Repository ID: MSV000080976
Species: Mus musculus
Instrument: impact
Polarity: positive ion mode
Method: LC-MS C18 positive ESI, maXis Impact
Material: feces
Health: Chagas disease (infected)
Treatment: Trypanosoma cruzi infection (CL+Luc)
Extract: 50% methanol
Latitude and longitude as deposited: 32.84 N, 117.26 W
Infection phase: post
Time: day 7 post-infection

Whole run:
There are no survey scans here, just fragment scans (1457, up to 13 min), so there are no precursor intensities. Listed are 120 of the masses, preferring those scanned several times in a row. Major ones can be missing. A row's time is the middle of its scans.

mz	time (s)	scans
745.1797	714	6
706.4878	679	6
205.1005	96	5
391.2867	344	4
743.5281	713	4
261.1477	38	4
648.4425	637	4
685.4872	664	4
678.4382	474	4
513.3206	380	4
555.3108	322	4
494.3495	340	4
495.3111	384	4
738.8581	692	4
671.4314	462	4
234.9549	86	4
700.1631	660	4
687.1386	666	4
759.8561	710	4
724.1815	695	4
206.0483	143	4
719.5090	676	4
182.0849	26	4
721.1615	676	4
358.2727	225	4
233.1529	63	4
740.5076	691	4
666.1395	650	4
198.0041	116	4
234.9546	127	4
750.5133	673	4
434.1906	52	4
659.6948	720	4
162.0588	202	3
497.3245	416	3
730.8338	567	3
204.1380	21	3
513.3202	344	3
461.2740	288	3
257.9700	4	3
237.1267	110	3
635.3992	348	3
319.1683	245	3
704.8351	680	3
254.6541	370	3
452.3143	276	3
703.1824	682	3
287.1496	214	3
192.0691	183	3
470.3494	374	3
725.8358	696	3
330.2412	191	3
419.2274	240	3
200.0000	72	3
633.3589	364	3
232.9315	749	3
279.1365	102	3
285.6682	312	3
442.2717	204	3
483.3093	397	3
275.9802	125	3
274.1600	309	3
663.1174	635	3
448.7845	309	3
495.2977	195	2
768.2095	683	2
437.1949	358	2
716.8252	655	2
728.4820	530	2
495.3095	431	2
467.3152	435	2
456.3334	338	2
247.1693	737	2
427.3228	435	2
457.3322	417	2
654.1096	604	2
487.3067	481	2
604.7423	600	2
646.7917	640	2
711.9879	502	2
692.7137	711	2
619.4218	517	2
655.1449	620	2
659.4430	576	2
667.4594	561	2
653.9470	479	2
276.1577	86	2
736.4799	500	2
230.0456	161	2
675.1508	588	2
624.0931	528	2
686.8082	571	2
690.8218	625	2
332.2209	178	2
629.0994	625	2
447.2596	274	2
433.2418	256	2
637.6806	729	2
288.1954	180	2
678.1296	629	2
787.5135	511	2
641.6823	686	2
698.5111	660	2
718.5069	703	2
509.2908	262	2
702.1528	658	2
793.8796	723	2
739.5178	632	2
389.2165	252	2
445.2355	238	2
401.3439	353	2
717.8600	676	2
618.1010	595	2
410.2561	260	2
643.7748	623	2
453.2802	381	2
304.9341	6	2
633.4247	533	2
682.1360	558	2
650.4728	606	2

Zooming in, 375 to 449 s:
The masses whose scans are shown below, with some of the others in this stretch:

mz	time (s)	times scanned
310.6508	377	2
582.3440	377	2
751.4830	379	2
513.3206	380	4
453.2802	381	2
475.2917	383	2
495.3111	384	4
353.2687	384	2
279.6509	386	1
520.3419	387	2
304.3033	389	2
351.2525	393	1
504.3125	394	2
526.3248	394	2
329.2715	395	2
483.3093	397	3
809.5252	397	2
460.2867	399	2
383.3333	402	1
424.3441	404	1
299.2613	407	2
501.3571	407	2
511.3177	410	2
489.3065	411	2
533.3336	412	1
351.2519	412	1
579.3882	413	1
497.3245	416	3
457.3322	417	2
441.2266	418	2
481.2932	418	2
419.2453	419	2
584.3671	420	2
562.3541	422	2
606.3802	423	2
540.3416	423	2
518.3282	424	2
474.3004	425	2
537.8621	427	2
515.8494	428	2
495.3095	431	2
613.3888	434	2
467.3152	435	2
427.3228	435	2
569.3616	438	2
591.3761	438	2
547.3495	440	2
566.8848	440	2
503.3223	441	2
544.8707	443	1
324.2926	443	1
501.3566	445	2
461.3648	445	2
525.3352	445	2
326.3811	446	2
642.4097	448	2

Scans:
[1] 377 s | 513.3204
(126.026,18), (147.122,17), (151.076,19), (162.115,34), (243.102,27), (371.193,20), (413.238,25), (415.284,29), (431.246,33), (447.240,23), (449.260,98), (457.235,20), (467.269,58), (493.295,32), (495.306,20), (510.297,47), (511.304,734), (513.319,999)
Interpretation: Formula candidates: C26H45N2O8+ 0.66. If right, neutral C26H44N2O8, [M+H]+. If C26H45N2O8+: fragment formulas: 467.269 C25H39O8+, 449.260 C25H37O7+, 431.246 C25H35O6+, 162.115 C7H16NO3+.

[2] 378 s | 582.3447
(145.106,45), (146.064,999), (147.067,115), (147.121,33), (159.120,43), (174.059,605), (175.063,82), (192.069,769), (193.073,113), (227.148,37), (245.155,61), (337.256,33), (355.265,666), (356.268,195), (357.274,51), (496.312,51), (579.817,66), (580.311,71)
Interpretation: Composition C34H48NO7+; not identified further. This scan alone may not settle the call. Some main peaks are unassigned, so the spectrum may be mixed.

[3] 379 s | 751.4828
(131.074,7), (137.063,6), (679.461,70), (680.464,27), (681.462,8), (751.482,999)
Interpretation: Best ion formula, uncertain: C36H72NaO14+. Another ion of the same compound would help confirm this.
Peaks: 751.482: C36H72NaO14+ precursor; 679.461: C33H68NaO12+ (C3H4O2 lost)

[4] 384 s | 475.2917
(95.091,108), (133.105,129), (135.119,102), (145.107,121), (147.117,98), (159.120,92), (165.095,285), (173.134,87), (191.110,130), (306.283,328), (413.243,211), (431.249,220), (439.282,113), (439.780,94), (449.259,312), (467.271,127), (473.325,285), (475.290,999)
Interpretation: Unknown.

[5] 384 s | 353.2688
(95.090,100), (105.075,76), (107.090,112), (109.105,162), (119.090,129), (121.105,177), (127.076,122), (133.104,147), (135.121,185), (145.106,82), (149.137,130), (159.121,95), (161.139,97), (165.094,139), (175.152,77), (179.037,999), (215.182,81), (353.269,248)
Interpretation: Best ion formula, uncertain: C21H37O4+. Some main peaks are unassigned, so the spectrum may be mixed.

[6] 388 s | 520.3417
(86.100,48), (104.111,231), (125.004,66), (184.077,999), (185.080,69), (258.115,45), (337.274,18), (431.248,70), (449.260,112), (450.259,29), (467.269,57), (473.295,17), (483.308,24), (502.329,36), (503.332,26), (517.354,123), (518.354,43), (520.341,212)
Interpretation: C26H51NO7P+; most likely C26H50NO7P as [M+H]+. No structure assigned. Likely class: Glycerophospholipids.
Peaks: 520.341: C26H51NO7P+ precursor; 258.115: C15H16NO3+; 184.077: C12H10NO+

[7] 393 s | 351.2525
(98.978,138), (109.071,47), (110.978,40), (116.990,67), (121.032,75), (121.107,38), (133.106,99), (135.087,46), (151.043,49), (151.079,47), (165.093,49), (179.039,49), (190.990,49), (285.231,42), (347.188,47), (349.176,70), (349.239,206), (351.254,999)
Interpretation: Composition C19H36NaO4+; not identified further. Another ion of the same compound would help confirm this.

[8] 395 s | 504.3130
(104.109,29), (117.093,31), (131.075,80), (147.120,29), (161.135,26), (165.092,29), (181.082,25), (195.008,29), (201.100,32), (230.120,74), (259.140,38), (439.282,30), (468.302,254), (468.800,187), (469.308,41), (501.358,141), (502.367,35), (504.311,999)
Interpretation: Best ion formula, uncertain: C25H47NO7P+. May be an in-source fragment.

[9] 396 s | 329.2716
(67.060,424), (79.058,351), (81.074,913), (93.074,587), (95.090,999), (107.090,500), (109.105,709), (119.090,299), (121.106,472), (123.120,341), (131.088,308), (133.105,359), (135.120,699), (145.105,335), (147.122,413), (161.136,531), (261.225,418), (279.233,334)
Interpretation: Composition C19H37O4+; not identified further. Some main peaks are unassigned, so the spectrum may be mixed.

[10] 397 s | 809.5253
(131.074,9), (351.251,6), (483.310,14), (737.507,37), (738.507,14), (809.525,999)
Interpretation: Best ion formula, uncertain: C39H78NaO15+. Another ion of the same compound would help confirm this.
Peaks: 809.525: C39H78NaO15+ precursor; 351.251: C19H36NaO4+

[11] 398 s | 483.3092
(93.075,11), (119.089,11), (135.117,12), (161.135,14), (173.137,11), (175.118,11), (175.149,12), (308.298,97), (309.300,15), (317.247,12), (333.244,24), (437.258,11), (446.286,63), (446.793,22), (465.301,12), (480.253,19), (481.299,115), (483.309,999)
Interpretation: Composition C28H44NaO5+; not identified further. Another ion of the same compound would help confirm this.

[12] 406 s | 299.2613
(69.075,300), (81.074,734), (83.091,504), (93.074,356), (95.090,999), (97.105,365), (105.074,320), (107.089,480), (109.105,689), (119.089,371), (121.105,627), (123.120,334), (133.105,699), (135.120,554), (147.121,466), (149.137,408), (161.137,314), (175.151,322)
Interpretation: Composition C18H35O3+; not identified further. This scan alone may not settle the call. Some main peaks are unassigned, so the spectrum may be mixed.

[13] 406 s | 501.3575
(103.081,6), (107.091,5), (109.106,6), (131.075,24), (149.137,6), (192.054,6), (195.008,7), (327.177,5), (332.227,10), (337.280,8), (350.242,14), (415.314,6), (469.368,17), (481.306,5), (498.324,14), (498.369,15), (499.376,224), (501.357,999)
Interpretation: Best ion formula, uncertain: C29H50NaO5+. Another ion of the same compound would help confirm this.

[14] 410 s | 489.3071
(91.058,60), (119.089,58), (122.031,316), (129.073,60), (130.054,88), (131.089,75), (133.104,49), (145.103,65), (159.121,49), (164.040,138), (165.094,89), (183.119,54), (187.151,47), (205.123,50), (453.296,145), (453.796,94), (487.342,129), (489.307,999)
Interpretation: Not annotated.

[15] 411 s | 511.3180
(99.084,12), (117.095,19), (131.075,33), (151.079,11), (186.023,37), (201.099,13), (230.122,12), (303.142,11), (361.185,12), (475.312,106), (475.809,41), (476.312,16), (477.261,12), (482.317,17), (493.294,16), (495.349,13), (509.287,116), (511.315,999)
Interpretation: Composition C26H49NaO6P+; not identified further. Another ion of the same compound would help confirm this.

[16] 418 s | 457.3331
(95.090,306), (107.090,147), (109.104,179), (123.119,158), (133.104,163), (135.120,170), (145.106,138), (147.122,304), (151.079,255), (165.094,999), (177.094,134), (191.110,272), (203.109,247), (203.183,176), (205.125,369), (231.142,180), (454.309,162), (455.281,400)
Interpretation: Best ion formula, uncertain: C29H45O4+. Some main peaks are unassigned, so the spectrum may be mixed.

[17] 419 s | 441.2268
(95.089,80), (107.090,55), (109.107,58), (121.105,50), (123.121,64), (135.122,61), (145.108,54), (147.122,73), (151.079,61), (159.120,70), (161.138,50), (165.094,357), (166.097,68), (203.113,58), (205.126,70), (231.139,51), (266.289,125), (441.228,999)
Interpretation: Composition C24H34NaO6+; not identified further. This scan alone may not settle the call.

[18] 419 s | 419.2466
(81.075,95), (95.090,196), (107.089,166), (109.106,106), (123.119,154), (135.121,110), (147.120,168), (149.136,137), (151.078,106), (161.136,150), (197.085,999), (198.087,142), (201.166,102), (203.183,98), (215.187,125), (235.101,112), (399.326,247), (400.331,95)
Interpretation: Best ion formula, uncertain: C24H35O6+. This scan alone may not settle the call. Some main peaks are unassigned, so the spectrum may be mixed.

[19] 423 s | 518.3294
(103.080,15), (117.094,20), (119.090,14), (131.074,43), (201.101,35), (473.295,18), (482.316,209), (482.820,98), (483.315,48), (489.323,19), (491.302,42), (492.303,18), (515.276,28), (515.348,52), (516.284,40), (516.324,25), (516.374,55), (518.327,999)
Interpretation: Best ion formula, uncertain: C26H49NO7P+. This scan alone may not settle the call.

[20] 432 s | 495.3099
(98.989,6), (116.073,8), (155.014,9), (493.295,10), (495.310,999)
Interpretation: Best ion formula, uncertain: C26H43N2O7+. This scan alone may not settle the call.

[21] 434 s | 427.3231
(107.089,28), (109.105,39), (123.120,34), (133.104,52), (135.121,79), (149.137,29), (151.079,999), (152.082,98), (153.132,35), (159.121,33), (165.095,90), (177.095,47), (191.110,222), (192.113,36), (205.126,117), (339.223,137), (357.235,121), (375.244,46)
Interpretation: Best ion formula, uncertain: C28H43O3+. Some main peaks are unassigned, so the spectrum may be mixed.

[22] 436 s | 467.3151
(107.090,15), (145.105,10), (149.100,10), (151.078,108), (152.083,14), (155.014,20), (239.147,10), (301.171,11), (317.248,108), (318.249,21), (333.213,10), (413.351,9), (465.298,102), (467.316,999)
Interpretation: Best ion formula, uncertain: C28H44NaO4+. This scan alone may not settle the call.

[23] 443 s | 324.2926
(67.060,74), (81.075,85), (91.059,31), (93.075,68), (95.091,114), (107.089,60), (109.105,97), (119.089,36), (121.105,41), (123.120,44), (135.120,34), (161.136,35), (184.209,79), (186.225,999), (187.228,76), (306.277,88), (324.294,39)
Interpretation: Composition C20H38NO2+; not identified further. Some main peaks are unassigned, so the spectrum may be mixed.

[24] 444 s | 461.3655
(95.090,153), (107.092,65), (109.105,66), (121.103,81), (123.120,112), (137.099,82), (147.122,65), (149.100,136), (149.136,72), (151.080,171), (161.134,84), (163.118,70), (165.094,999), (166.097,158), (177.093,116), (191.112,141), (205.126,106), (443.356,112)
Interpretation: Composition C29H49O4+; not identified further. This scan alone may not settle the call. Some main peaks are unassigned, so the spectrum may be mixed.

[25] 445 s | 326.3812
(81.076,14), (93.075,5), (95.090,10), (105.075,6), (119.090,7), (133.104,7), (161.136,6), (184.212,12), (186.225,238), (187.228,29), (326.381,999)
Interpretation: Best ion formula, uncertain: C22H48N+. This scan alone may not settle the call.

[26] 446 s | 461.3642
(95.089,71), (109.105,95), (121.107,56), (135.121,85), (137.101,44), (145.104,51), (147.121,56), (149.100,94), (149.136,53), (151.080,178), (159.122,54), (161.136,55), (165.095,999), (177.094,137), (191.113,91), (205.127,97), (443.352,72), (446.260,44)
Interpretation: Composition C29H49O4+; not identified further. This scan alone may not settle the call. Some main peaks are unassigned, so the spectrum may be mixed.

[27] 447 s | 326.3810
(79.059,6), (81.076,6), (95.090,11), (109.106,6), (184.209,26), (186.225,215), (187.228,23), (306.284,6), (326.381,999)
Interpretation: Composition C22H48N+; not identified further. This scan alone may not settle the call.

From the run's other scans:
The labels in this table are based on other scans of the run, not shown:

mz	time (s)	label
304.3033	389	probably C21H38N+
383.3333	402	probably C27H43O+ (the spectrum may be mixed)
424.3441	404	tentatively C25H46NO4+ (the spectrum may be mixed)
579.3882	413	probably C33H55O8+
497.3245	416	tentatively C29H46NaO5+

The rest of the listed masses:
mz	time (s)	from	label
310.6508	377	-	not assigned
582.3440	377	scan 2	probably C34H48NO7+ (the spectrum may be mixed)
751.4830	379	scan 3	tentatively C36H72NaO14+
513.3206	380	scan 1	not assigned
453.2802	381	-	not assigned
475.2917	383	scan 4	not assigned
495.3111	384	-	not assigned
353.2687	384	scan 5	tentatively C21H37O4+ (the spectrum may be mixed)
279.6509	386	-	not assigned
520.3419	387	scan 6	probably C26H50NO7P [M+H]+
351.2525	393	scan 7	probably C19H36NaO4+
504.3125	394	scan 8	tentatively C25H47NO7P+
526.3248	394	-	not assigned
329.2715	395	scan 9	probably C19H37O4+ (the spectrum may be mixed)
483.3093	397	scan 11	probably C28H44NaO5+
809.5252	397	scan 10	tentatively C39H78NaO15+
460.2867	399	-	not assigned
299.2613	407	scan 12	probably C18H35O3+ (the spectrum may be mixed)
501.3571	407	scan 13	tentatively C29H50NaO5+
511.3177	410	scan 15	probably C26H49NaO6P+
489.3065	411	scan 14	not assigned
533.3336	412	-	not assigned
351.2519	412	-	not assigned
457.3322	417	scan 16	tentatively C29H45O4+ (the spectrum may be mixed)
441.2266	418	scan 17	probably C24H34NaO6+
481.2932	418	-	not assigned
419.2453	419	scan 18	tentatively C24H35O6+ (the spectrum may be mixed)
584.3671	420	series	likely an ethoxylated polymer, one of a series 44.026 Da apart in neutral mass
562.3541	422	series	likely an ethoxylated polymer, one of a series 44.026 Da apart in neutral mass
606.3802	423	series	likely an ethoxylated polymer, one of a series 44.026 Da apart in neutral mass
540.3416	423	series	likely an ethoxylated polymer, one of a series 44.026 Da apart in neutral mass
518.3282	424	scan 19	tentatively C26H49NO7P+, in a PEG-type series, so probably a contaminant
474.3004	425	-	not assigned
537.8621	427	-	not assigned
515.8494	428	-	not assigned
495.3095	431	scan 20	tentatively C26H43N2O7+
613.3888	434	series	likely an ethoxylated polymer, one of a series 44.026 Da apart in neutral mass
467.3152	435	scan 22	tentatively C28H44NaO4+
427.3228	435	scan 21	tentatively C28H43O3+ (the spectrum may be mixed)
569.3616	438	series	likely an ethoxylated polymer, one of a series 44.026 Da apart in neutral mass
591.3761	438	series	likely an ethoxylated polymer, one of a series 44.026 Da apart in neutral mass
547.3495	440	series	likely an ethoxylated polymer, one of a series 44.026 Da apart in neutral mass
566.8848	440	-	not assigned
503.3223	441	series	likely an ethoxylated polymer, one of a series 44.026 Da apart in neutral mass
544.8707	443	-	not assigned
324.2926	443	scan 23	probably C20H38NO2+ (the spectrum may be mixed)
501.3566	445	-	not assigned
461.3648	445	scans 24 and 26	probably C29H49O4+ (the spectrum may be mixed)
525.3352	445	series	likely an ethoxylated polymer, one of a series 44.026 Da apart in neutral mass
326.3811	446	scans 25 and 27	tentatively C22H48N+
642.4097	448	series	likely an ethoxylated polymer, one of a series 44.026 Da apart in neutral mass